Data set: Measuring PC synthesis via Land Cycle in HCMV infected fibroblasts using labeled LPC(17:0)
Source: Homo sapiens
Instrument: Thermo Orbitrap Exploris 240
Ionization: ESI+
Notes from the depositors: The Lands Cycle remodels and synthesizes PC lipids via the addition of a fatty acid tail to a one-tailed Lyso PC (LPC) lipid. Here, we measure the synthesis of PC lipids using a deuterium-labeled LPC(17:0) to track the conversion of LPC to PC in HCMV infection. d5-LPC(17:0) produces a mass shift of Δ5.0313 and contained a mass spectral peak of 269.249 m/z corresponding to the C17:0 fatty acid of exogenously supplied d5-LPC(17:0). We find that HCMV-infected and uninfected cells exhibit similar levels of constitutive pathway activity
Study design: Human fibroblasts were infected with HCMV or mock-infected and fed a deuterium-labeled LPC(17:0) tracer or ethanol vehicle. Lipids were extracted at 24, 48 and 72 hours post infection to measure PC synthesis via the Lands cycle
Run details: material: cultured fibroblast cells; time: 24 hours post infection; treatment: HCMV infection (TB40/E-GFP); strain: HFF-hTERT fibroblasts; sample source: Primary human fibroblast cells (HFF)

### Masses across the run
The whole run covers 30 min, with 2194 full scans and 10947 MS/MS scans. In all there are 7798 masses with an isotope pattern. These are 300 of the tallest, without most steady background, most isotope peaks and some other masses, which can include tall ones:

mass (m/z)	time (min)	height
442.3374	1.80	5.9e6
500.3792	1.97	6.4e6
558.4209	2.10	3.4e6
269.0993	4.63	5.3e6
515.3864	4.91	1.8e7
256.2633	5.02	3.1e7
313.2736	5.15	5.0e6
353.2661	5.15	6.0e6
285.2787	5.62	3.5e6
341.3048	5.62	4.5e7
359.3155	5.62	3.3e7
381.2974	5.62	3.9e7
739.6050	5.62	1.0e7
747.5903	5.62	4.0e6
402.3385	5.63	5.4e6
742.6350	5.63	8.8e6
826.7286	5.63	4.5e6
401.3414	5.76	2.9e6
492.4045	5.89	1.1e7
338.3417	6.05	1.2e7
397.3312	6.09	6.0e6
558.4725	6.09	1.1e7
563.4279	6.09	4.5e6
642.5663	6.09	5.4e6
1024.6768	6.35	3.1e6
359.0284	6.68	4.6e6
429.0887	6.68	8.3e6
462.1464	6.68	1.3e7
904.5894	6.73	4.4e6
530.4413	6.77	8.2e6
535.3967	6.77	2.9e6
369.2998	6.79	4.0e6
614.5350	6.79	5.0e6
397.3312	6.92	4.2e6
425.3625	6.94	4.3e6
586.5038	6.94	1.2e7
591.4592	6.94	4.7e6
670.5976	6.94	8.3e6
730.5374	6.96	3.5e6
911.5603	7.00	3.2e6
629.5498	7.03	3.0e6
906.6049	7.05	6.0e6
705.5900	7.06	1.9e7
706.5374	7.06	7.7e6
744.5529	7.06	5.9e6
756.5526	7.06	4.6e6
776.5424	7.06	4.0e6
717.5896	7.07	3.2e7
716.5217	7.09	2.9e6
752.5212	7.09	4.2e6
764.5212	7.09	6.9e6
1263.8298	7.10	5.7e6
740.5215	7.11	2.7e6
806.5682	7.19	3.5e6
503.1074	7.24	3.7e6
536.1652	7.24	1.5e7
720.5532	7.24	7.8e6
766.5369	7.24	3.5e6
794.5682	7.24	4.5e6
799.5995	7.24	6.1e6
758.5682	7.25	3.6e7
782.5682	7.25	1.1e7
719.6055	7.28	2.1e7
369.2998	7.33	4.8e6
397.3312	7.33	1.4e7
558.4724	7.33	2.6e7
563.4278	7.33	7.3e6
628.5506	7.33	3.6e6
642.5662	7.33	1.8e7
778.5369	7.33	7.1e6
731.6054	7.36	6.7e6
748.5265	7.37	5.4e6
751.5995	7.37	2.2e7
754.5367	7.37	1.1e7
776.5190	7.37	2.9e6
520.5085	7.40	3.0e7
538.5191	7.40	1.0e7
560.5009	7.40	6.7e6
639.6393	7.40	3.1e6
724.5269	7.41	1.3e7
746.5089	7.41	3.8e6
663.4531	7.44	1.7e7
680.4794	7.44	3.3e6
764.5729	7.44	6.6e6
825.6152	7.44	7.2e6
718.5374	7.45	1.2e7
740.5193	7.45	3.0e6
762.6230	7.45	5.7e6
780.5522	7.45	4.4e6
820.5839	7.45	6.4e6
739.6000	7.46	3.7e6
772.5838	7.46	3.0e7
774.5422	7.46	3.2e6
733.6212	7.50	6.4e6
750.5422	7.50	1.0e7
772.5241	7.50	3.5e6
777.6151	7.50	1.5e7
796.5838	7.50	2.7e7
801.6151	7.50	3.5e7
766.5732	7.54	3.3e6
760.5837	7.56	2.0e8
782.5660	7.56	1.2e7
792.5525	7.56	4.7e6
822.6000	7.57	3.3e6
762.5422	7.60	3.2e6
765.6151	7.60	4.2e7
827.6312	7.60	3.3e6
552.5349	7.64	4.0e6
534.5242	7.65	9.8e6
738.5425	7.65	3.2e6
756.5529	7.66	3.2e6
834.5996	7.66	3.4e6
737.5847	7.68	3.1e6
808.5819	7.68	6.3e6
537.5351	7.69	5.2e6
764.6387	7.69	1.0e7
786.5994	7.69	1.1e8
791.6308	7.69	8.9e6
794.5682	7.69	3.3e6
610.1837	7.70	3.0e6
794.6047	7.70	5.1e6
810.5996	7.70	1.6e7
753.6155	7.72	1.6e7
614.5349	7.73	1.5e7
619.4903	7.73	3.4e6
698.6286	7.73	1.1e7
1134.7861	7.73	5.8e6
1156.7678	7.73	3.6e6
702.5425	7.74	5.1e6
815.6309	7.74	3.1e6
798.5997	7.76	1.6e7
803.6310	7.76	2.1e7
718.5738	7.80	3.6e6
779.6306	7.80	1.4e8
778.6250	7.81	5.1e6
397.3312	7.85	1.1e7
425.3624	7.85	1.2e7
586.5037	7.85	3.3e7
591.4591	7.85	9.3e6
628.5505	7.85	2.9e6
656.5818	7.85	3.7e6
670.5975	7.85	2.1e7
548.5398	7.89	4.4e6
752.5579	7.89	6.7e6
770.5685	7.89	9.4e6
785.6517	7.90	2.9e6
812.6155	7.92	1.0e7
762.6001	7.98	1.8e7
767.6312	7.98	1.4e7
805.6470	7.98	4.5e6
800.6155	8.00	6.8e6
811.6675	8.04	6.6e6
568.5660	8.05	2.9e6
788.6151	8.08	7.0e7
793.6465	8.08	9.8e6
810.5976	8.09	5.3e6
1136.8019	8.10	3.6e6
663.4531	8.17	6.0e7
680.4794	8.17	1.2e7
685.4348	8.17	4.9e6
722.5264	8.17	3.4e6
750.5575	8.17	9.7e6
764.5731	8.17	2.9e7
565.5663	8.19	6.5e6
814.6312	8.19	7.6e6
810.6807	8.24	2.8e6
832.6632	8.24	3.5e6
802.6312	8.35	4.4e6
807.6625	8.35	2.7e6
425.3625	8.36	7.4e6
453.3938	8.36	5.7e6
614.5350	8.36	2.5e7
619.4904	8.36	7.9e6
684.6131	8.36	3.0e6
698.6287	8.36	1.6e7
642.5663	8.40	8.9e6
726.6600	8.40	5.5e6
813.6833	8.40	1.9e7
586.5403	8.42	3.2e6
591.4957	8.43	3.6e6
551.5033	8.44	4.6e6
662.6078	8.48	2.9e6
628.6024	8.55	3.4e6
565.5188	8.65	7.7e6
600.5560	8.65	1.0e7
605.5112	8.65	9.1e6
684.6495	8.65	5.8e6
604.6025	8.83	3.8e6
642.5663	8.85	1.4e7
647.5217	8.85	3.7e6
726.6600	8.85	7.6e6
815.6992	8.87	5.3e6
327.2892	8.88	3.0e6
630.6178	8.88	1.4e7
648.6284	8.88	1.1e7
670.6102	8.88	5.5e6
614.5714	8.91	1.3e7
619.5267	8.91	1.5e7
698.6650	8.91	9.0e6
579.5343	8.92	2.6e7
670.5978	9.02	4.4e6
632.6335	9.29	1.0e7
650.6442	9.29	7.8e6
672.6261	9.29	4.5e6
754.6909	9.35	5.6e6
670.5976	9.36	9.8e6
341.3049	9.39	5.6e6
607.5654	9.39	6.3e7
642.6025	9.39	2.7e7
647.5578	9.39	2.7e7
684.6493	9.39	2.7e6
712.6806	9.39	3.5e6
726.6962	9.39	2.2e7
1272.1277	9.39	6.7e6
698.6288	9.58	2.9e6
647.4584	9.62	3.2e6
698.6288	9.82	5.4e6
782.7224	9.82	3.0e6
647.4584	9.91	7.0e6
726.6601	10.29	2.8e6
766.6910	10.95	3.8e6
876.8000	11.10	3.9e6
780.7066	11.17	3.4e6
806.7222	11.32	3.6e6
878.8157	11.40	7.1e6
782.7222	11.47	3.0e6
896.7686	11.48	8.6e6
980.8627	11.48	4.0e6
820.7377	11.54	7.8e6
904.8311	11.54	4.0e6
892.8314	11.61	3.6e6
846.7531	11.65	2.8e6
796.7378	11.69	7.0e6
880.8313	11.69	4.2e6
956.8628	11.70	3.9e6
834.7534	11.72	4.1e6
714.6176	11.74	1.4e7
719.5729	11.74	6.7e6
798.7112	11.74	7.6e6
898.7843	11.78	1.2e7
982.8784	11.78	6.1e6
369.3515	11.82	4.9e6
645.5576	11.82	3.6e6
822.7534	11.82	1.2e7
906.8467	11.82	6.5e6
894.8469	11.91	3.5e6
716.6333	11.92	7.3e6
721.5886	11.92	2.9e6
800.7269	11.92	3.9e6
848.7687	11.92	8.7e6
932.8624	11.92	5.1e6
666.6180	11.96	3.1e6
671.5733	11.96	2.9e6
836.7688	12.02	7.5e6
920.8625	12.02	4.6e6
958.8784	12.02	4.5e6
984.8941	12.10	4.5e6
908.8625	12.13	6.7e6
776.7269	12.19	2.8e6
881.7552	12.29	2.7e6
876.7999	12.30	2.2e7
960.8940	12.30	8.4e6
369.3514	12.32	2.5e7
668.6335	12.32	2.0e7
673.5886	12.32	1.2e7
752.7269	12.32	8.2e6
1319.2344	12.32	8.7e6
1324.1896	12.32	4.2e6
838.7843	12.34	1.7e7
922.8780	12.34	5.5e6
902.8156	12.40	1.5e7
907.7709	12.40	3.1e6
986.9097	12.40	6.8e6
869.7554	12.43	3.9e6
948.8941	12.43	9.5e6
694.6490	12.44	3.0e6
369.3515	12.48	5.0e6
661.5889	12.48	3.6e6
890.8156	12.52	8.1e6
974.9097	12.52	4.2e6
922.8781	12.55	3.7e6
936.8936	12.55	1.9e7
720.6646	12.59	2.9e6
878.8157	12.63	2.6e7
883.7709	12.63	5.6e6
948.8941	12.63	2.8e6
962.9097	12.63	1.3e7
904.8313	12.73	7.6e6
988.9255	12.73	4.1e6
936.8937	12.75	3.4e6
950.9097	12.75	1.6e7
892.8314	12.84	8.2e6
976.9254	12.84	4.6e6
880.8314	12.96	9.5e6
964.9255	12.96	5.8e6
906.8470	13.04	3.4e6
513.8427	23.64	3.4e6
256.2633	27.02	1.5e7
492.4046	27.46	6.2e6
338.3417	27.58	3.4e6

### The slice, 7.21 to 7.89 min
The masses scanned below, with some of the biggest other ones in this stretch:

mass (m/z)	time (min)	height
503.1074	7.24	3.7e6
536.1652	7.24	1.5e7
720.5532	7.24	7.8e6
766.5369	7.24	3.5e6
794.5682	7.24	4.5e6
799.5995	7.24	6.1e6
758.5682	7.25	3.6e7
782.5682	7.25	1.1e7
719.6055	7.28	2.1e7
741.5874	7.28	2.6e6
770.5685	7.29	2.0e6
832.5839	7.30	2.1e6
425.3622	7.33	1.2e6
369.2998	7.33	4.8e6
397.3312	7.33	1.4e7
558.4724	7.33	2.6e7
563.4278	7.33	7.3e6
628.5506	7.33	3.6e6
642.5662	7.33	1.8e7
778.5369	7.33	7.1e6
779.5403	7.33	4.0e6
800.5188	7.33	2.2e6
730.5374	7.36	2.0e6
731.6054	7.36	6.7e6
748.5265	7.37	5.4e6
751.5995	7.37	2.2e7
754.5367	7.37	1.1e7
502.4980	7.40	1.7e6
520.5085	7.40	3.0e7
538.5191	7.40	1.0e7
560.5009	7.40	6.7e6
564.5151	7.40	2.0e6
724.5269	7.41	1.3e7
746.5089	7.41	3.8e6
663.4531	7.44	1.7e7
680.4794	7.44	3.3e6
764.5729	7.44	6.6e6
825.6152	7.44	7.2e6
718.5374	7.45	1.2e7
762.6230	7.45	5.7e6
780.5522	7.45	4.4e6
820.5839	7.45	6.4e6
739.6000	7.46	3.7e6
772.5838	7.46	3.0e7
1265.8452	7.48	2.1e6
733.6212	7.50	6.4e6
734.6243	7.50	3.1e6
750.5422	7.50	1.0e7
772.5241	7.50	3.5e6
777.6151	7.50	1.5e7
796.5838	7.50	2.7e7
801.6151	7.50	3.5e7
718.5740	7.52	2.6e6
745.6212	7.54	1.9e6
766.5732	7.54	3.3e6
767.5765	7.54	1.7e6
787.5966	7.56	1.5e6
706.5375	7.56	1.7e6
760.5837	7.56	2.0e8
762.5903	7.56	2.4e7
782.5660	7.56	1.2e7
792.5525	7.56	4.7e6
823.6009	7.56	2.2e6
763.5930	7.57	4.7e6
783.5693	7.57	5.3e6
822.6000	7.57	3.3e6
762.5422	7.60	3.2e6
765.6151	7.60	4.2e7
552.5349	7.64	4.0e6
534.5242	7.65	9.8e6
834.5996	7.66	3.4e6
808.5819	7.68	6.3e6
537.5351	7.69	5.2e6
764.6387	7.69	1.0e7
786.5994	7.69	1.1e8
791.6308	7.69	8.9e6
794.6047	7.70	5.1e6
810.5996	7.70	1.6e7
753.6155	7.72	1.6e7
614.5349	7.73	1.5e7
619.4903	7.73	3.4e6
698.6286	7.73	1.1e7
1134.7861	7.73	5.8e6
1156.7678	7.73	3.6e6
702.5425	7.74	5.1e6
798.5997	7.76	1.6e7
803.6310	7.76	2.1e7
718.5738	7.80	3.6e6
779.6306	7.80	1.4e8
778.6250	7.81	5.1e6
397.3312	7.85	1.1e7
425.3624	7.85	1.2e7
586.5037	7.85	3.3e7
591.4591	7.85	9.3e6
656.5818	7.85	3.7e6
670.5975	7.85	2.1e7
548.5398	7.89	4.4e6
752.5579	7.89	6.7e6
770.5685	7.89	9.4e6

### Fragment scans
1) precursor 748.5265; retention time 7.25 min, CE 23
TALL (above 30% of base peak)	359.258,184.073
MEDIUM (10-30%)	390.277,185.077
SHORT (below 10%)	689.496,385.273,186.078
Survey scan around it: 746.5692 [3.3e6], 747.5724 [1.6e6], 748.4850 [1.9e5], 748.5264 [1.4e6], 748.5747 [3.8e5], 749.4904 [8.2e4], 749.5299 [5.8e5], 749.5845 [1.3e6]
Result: Ion formula C43H75NO7P+; adduct and structure open.
Fragment ions: 390.277: C20H41NO4P+; 385.273: C25H37O3+; 359.258: C23H35O3+; 184.073: C5H15NO4P+

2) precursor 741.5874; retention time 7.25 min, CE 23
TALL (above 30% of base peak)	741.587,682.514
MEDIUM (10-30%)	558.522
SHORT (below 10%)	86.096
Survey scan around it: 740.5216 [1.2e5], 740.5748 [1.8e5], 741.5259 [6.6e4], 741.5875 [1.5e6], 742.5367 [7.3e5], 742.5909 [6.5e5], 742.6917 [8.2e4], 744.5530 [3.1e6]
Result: Likely formula C40H83N2O6P ([M+Na]+, ion C40H83N2NaO6P+).
Fragment ions: 741.587: C40H83N2NaO6P+ (precursor); 682.514: C37H74NNaO6P+ (C3H9N lost); 558.522: C35H69NNaO2+; 86.096: C5H12N+

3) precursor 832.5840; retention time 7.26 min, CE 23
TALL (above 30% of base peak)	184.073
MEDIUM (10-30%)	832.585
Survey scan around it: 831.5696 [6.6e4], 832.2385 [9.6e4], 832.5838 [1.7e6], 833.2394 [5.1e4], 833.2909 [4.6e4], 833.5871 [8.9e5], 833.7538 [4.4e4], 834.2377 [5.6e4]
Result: Likely formula C48H82NO8P ([M+H]+, ion C48H83NO8P+). Likely class: Glycerophospholipids.
Fragment ions: 832.585: C48H83NO8P+ (precursor); 184.073: C5H15NO4P+

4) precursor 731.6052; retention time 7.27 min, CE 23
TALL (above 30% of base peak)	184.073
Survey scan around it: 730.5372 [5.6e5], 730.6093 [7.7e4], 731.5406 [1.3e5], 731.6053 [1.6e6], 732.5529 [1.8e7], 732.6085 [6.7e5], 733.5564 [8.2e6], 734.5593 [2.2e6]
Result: Ion formula C41H84N2O6P+; adduct and structure open.
Fragment ions: 184.073: C5H15NO4P+

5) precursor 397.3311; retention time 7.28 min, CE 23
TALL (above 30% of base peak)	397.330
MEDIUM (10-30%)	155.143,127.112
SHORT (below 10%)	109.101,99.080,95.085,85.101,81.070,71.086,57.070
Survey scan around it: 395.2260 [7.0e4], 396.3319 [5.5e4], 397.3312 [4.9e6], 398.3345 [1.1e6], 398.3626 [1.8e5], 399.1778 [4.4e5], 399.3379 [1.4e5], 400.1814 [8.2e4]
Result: Ion formula C24H45O4+; adduct and structure open. Possibly formed in the source.
Fragment ions: 397.330: C24H45O4+ (precursor); 155.143: C10H19O+; 127.112: C8H15O+; 109.101: C8H13+; 99.080: C6H11O+; 95.085: C7H11+; 85.101: C6H13+; 81.070: C6H9+; 71.086: C5H11+; 57.070: C4H9+

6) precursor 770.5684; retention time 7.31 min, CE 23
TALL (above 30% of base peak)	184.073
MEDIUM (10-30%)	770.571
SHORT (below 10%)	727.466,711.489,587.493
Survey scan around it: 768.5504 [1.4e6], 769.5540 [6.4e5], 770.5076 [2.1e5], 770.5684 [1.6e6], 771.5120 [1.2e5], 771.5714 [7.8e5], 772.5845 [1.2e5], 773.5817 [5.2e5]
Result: Ion formula C43H81NO8P+; adduct and structure open.
Fragment ions: 770.571: C43H81NO8P+ (precursor); 184.073: C5H15NO4P+

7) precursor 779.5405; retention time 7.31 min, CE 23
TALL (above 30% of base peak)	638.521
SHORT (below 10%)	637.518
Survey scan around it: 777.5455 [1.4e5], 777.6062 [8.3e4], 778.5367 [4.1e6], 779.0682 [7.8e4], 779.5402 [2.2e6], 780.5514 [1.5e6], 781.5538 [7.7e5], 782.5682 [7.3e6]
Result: Ion formula C44H77NO8P+; adduct and structure open. What was isolated is the M+1 isotope of that ion.

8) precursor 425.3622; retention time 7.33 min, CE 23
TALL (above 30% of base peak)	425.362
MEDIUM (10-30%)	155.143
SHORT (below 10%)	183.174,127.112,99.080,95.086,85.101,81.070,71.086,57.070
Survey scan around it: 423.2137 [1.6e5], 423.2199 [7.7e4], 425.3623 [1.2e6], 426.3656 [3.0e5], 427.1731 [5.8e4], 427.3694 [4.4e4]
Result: Ion formula C26H49O4+; adduct and structure open. Possibly formed in the source.
Fragment ions: 425.362: C26H49O4+ (precursor); 183.174: C12H23O+; 155.143: C10H19O+; 127.112: C8H15O+; 99.080: C6H11O+; 95.086: C7H11+; 85.101: C6H13+; 81.070: C6H9+; 71.086: C5H11+; 57.070: C4H9+

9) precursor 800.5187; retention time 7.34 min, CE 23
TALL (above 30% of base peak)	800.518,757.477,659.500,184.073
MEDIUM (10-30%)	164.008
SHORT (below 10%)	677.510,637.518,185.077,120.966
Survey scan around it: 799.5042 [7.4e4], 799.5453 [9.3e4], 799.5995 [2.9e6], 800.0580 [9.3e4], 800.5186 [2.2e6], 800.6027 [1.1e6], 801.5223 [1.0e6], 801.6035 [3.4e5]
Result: Ion formula C44H76NNaO8P+; adduct and structure open.
Fragment ions: 800.518: C44H76NNaO8P+ (precursor); 757.477: C42H71NaO8P+ (C2H5N lost); 659.500: C42H68NaO4+; 164.008: C2H8NNaO4P+

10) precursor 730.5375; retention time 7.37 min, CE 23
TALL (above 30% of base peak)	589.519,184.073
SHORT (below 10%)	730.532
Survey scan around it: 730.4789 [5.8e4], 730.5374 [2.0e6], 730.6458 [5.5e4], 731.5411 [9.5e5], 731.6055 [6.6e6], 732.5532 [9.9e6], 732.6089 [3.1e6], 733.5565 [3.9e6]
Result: Ion formula C40H77NO8P+; adduct and structure open.
Fragment ions: 730.532: C40H77NO8P+ (precursor); 589.519: C38H69O4+; 184.073: C5H15NO4P+

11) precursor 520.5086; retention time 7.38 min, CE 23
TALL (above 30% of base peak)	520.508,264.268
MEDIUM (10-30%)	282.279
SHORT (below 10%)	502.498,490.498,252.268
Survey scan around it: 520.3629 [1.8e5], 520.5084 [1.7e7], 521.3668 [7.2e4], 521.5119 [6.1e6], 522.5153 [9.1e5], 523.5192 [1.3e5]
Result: Ion formula C34H66NO2+; adduct and structure open.
Fragment ions: 520.508: C34H66NO2+ (precursor); 502.498: C34H64NO+ (H2O lost); 490.498: C33H64NO+ (CH2O lost); 282.279: C18H36NO+; 264.268: C18H34N+; 252.268: C17H34N+

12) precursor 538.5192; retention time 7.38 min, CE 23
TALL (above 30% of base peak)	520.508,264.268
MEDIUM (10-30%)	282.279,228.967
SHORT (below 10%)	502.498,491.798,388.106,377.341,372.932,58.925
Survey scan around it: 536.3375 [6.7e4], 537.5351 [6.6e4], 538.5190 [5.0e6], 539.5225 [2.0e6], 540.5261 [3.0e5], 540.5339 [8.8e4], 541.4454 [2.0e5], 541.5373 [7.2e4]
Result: ceramide; Cer 18:1;O2/16:0; C34H67NO3; [M+H]+.
Fragment ions: 520.508: C34H66NO2+ (H2O lost); 502.498: C34H64NO+ (2 H2O lost); 282.279: C18H36NO+; 264.268: C18H34N+

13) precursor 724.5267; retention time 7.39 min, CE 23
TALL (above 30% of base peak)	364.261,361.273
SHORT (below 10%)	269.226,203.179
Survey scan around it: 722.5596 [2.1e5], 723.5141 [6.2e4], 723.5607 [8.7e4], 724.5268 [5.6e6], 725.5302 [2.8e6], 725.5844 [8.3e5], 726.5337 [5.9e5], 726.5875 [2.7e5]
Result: Ion formula C41H75NO7P+; adduct and structure open.
Fragment ions: 364.261: C18H39NO4P+; 361.273: C23H37O3+; 203.179: C15H23+

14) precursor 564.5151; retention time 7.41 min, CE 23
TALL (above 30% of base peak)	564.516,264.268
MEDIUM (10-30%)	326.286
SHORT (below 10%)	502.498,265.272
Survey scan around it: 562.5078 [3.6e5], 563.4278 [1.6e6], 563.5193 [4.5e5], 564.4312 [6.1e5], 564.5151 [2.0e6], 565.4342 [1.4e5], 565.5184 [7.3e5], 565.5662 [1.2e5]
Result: Formula candidates: C39H66NO+ 0.53. Top candidate: [M+H]+ of C39H65NO.

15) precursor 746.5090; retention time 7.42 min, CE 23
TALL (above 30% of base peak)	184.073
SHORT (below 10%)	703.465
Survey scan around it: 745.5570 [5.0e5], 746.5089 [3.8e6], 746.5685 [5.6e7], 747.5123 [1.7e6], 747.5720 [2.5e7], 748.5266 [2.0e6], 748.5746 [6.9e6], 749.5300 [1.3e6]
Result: Ion formula C41H74NNaO7P+; adduct and structure open. This ion alone may not settle the call.
Fragment ions: 703.465: C39H69NaO7P+ (C2H5N lost)

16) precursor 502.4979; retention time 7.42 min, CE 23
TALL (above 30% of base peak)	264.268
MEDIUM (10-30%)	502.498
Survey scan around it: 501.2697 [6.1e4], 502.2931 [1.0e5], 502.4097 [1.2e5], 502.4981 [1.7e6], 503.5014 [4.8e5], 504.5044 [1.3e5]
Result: Comes out with scan 12, and the two masses fit one molecule, C34H67NO3, as [M+H]+ there and [M+H-2H2O]+ here. Likely the lipid Cer 34:1;O2 (C34H67NO3, [M+H-2H2O]+).
Fragment ions: 502.498: C34H64NO+ (precursor); 264.268: C18H34N+

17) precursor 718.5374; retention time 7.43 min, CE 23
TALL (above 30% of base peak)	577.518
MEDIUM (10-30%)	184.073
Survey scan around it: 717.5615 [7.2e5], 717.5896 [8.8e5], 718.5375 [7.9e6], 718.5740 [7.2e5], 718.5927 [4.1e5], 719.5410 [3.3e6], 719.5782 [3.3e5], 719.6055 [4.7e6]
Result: Ion formula C39H77NO8P+; adduct and structure open.
Fragment ions: 577.518: C37H69O4+; 184.073: C5H15NO4P+

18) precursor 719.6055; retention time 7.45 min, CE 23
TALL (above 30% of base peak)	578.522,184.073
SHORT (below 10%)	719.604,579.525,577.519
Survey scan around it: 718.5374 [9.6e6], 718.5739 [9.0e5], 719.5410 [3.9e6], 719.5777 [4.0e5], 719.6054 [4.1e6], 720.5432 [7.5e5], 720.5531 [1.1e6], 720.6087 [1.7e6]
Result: Appears at about the same time as scan 2, and the two masses fit one molecule, C40H83N2O6P, as [M+Na]+ there and [M+H]+ here. Lipid SM 35:0;O2 (C40H83N2O6P, [M+H]+); chains and positions are not fixed.
Fragment ions: 719.604: C40H84N2O6P+ (precursor); 184.073: C5H15NO4P+

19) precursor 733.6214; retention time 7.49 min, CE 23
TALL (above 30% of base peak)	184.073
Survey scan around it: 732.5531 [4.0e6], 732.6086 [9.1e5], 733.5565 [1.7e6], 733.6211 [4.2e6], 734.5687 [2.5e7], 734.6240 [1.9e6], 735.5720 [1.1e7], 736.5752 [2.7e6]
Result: Likely formula C41H85N2O6P ([M+H]+, ion C41H86N2O6P+).
Fragment ions: 184.073: C5H15NO4P+

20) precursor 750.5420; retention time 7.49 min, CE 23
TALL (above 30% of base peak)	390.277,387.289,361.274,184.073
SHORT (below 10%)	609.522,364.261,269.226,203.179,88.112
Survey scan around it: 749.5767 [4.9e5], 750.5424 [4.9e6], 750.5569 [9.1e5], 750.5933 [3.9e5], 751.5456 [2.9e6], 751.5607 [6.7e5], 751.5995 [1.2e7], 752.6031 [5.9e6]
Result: Ion formula C43H77NO7P+; adduct and structure open.
Fragment ions: 390.277: C20H41NO4P+; 387.289: C25H39O3+; 364.261: C18H39NO4P+; 361.274: C23H37O3+; 269.226: C20H29+; 203.179: C15H23+; 184.073: C5H15NO4P+; 88.112: C5H14N+

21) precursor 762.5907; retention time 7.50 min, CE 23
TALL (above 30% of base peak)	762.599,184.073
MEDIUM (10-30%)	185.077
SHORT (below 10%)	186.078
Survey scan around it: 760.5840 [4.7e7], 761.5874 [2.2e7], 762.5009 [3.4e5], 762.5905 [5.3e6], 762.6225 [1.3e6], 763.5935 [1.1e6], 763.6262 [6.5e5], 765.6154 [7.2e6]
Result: Likely the lipid PC 34:1 (C42H82NO8P, [M+H]+). What was isolated is the M+2 isotope of that ion.

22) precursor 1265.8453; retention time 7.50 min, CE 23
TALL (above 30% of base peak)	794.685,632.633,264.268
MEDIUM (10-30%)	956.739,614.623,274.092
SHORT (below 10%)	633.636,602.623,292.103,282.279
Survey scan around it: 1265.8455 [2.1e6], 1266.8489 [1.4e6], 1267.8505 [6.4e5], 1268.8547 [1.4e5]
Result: Ion formula C65H121N2O21+; adduct and structure open. Some main peaks are unassigned, so the spectrum may be mixed.

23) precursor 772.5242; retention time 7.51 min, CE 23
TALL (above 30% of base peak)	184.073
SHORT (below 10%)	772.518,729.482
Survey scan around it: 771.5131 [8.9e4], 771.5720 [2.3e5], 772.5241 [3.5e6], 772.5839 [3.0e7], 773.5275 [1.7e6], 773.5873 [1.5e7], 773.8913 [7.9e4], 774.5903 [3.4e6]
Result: Ion formula C43H76NNaO7P+; adduct and structure open. This ion alone may not settle the call.
Fragment ions: 772.518: C43H76NNaO7P+ (precursor); 729.482: C41H71NaO7P+ (C2H5N lost)

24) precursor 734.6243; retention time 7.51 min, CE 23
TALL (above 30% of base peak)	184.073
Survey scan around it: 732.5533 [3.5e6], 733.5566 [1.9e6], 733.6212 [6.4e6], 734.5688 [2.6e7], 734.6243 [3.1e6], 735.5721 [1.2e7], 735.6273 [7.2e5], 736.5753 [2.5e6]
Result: Lipid SM 36:0;O2 (C41H85N2O6P, [M+H]+); chains and positions are not fixed. What was isolated is the M+1 isotope of that ion. The spectrum may be mixed.

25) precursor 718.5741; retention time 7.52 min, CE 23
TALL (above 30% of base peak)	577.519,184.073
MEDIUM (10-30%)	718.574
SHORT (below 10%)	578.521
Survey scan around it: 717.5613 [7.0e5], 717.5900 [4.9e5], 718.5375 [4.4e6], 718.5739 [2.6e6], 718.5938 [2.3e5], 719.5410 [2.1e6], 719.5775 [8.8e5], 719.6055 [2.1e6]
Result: Likely formula C40H80NO7P ([M+H]+, ion C40H81NO7P+). Likely class: Glycerophospholipids.
Fragment ions: 718.574: C40H81NO7P+ (precursor); 577.519: C37H69O4+; 184.073: C5H15NO4P+

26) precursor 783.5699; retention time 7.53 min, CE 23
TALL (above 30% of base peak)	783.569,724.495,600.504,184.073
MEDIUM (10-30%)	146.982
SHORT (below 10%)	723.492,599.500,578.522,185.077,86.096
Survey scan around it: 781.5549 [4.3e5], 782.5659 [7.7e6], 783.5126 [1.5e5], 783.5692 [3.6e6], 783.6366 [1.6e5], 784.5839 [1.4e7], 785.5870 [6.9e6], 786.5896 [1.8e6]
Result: Ion formula probably C42H82NNaO8P+. What was isolated is the M+1 isotope of that ion.

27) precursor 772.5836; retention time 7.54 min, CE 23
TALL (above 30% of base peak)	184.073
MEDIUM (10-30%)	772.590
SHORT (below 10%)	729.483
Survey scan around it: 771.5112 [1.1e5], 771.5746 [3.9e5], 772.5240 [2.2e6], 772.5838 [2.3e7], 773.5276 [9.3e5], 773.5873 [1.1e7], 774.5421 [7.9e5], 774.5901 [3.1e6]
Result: Likely formula C43H82NO8P ([M+H]+, ion C43H83NO8P+). Likely class: Glycerophospholipids.
Fragment ions: 772.590: C43H83NO8P+ (precursor); 184.073: C5H15NO4P+

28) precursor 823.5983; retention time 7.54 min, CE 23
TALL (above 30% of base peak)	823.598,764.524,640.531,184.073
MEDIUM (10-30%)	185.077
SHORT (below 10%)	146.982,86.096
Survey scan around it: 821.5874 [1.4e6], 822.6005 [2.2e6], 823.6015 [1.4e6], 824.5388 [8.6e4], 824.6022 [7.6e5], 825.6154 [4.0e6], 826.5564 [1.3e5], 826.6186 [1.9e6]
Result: Precursor loses C3H9N to 764.524.

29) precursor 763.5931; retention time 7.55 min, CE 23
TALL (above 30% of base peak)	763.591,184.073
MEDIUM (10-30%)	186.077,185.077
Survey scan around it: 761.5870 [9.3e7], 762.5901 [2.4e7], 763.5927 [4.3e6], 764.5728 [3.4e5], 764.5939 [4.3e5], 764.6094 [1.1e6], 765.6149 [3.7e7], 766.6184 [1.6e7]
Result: Ion formula probably C41H84N2O8P+.
Fragment ions: 763.591: C41H84N2O8P+ (precursor); 184.073: C5H15NO4P+

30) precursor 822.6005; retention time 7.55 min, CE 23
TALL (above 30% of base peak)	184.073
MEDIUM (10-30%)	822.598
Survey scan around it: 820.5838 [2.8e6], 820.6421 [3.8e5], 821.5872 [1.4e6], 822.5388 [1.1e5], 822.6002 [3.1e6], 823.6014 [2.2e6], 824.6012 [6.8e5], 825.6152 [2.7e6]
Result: Ion formula C47H85NO8P+; adduct and structure open.
Fragment ions: 822.598: C47H85NO8P+ (precursor); 184.073: C5H15NO4P+

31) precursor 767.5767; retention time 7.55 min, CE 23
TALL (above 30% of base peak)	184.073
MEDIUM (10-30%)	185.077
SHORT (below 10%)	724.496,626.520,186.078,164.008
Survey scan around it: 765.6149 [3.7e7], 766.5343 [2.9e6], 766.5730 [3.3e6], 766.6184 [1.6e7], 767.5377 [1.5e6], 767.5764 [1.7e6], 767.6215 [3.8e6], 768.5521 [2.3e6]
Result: Ion formula C44H81NO7P+; adduct and structure open. Likely class: Glycerophospholipids. What was isolated is the M+1 isotope of that ion. The spectrum may be mixed.

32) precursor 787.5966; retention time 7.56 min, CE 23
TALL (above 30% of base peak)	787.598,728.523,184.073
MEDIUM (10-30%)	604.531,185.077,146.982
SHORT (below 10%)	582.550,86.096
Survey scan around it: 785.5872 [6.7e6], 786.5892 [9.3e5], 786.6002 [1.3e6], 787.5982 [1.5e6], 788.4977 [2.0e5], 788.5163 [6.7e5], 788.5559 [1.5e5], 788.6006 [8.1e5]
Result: Precursor loses C3H9N to 728.523.

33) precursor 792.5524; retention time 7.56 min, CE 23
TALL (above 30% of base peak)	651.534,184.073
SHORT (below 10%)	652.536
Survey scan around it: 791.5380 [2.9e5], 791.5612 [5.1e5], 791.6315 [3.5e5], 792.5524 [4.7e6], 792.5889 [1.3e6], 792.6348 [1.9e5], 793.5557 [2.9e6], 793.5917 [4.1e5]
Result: Ion formula probably C43H80NNaO8P+.

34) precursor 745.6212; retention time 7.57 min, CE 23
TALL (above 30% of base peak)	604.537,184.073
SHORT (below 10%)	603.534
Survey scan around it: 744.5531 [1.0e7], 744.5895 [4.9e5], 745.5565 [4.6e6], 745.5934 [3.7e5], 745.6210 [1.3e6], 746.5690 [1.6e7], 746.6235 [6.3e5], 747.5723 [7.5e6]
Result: Likely formula C42H85N2O6P ([M+H]+, ion C42H86N2O6P+).
Fragment ions: 184.073: C5H15NO4P+

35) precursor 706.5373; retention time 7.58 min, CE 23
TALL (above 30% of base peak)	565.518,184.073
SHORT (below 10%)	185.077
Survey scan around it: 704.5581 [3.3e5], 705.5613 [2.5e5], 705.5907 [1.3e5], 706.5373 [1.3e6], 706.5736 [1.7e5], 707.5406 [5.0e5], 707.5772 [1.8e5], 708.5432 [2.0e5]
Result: Ion formula probably C38H77NO8P+. A better scan would help confirm this.
Fragment ions: 565.518: C36H69O4+; 184.073: C5H15NO4P+

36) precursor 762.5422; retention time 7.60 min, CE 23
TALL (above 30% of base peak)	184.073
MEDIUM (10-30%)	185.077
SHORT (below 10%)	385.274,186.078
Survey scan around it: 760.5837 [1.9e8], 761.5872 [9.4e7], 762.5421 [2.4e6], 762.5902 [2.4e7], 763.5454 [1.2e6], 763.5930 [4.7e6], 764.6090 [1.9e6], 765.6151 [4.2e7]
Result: Ion formula probably C44H77NO7P+. Likely class: Glycerophospholipids. The spectrum may be mixed.
Fragment ions: 385.274: C25H37O3+; 184.073: C5H15NO4P+

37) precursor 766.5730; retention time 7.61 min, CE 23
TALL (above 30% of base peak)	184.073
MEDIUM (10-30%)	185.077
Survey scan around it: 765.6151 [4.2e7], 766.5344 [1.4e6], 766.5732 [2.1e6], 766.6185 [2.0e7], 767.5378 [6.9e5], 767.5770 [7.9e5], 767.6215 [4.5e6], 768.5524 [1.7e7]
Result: Ion formula probably C44H81NO7P+. The spectrum may be mixed.
Fragment ions: 184.073: C5H15NO4P+

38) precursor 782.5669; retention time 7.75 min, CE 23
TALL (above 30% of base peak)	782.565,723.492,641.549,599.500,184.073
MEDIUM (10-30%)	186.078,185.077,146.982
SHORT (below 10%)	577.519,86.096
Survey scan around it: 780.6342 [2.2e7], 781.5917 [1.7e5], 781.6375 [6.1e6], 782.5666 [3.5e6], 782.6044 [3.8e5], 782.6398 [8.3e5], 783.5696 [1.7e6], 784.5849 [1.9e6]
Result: Ion formula C42H82NNaO8P+; adduct and structure open.
Fragment ions: 782.565: C42H82NNaO8P+ (precursor); 723.492: C39H73NaO8P+ (C3H9N lost); 641.549: C40H74NaO4+; 599.500: C37H68NaO4+; 577.519: C37H69O4+; 146.982: C2H5NaO4P+; 86.096: C5H12N+

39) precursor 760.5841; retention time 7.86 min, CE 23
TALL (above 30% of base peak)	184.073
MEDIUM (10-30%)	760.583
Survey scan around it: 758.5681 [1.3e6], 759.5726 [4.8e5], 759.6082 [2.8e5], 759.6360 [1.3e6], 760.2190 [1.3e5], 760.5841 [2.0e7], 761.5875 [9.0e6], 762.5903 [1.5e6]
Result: Likely formula C42H82NO8P ([M+H]+, ion C42H83NO8P+). A better scan would help confirm this.
Fragment ions: 760.583: C42H83NO8P+ (precursor); 184.073: C5H15NO4P+

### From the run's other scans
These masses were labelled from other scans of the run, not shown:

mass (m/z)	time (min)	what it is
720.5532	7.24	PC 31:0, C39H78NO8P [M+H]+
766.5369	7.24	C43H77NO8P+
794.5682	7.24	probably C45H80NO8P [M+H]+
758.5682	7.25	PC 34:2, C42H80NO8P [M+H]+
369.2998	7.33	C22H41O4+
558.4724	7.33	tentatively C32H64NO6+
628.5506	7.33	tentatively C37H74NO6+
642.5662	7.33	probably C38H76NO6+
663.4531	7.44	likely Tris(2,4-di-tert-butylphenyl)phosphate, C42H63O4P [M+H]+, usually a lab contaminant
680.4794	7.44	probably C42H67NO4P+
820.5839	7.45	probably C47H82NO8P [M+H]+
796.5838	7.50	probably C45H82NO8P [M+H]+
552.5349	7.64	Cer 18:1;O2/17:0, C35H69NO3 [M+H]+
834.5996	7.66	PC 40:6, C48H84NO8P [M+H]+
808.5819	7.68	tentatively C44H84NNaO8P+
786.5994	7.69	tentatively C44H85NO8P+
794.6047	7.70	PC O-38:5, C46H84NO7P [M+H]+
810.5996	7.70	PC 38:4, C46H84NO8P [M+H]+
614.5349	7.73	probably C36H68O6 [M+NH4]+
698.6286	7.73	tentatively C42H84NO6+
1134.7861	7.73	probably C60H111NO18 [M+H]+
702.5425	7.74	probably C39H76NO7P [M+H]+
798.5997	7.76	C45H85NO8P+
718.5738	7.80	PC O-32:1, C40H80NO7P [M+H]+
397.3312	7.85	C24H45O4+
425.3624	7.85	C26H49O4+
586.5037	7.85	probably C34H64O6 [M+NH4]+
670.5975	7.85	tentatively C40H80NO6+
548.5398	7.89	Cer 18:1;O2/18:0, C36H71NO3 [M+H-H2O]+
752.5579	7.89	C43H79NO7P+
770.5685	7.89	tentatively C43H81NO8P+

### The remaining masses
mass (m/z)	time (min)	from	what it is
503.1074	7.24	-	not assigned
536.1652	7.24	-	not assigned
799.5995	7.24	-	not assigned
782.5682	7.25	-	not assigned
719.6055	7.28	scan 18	SM 35:0;O2, C40H83N2O6P [M+H]+
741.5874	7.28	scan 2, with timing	probably [M+Na]+ of the molecule that gives 719.6055 (SM 35:0;O2)
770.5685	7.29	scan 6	C43H81NO8P+
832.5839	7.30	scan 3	probably C48H82NO8P [M+H]+
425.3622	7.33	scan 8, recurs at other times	C26H49O4+ (perhaps background, or a peak's tail)
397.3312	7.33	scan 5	C24H45O4+
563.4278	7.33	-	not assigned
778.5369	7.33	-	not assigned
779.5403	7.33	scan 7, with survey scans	probably an isotope peak of 778.5369
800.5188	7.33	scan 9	C44H76NNaO8P+
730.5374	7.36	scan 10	C40H77NO8P+
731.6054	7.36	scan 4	C41H84N2O6P+
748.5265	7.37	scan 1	C43H75NO7P+
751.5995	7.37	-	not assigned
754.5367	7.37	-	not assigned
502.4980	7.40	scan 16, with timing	probably [M+H-2H2O]+ of the molecule that gives 538.5191 (Cer 18:1;O2/16:0)
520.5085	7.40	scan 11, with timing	probably [M+H-H2O]+ of the molecule that gives 538.5191 (Cer 18:1;O2/16:0)
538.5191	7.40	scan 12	Cer 18:1;O2/16:0, C34H67NO3 [M+H]+
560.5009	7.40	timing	probably [M+Na]+ of the molecule that gives 538.5191 (Cer 18:1;O2/16:0)
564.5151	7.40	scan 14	not assigned
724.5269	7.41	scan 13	C41H75NO7P+
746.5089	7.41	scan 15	probably C41H74NNaO7P+
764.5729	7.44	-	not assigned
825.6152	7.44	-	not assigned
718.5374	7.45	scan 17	C39H77NO8P+
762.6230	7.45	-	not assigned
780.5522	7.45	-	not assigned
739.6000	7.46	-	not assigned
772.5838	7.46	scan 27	probably C43H82NO8P [M+H]+
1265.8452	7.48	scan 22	probably C65H121N2O21+ (the spectrum may be mixed)
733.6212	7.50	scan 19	probably C41H85N2O6P [M+H]+
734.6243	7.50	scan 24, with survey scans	probably an isotope peak of 733.6212
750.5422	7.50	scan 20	C43H77NO7P+
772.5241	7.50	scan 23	probably C43H76NNaO7P+
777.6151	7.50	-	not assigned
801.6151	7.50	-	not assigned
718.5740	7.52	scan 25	probably C40H80NO7P [M+H]+
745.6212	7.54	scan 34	probably C42H85N2O6P [M+H]+
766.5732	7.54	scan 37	tentatively C44H81NO7P+ (the spectrum may be mixed)
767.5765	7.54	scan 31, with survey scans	probably an isotope peak of 766.5732
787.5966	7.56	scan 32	not assigned
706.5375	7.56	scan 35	tentatively C38H77NO8P+
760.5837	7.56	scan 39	probably C42H82NO8P [M+H]+
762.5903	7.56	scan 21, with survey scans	probably an isotope peak of 760.5837
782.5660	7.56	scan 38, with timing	probably [M+Na]+ of the molecule that gives 760.5837 (C42H82NO8P)
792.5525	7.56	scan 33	tentatively C43H80NNaO8P+
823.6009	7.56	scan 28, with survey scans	probably an isotope peak of 822.6000
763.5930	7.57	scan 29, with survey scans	probably an isotope peak of 760.5837, and not the ion that its scan alone suggests
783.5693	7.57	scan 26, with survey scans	probably an isotope peak of 782.5660
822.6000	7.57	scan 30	C47H85NO8P+
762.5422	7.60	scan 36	tentatively C44H77NO7P+ (the spectrum may be mixed)
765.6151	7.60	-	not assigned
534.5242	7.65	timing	probably [M+H-H2O]+ of the molecule that gives 552.5349 (Cer 18:1;O2/17:0)
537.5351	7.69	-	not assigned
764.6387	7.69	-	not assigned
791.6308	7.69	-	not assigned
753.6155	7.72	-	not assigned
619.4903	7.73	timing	probably [M+Na]+ of the molecule that gives 614.5349 (C36H68O6)
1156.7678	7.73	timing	probably [M+Na]+ of the molecule that gives 1134.7861 (C60H111NO18)
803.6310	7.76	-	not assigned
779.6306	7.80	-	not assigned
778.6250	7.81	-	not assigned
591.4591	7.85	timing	probably [M+Na]+ of the molecule that gives 586.5037 (C34H64O6)
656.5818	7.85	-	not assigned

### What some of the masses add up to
- At 7.28 min, 2 masses probably come from one molecule, SM 35:0;O2 (C40H83N2O6P): 719.6055 [M+H]+ and 741.5874 [M+Na]+.
- At 7.40 min, 4 masses probably come from one molecule, Cer 18:1;O2/16:0 (C34H67NO3): 538.5191 [M+H]+, 560.5009 [M+Na]+, 520.5085 [M+H-H2O]+ and 502.4980 [M+H-2H2O]+.
- At 7.56 min, 2 masses probably come from one molecule, C42H82NO8P: 760.5837 [M+H]+ and 782.5660 [M+Na]+.
- At 7.64 min, 2 masses probably come from one molecule, Cer 18:1;O2/17:0 (C35H69NO3): 552.5349 [M+H]+ and 534.5242 [M+H-H2O]+.
- At 7.73 min, 2 masses probably come from one molecule, C36H68O6: 614.5349 [M+NH4]+ and 619.4903 [M+Na]+.
- At 7.73 min, 2 masses probably come from one molecule, C60H111NO18: 1134.7861 [M+H]+ and 1156.7678 [M+Na]+.
- At 7.85 min, 2 masses probably come from one molecule, C34H64O6: 586.5037 [M+NH4]+ and 591.4591 [M+Na]+.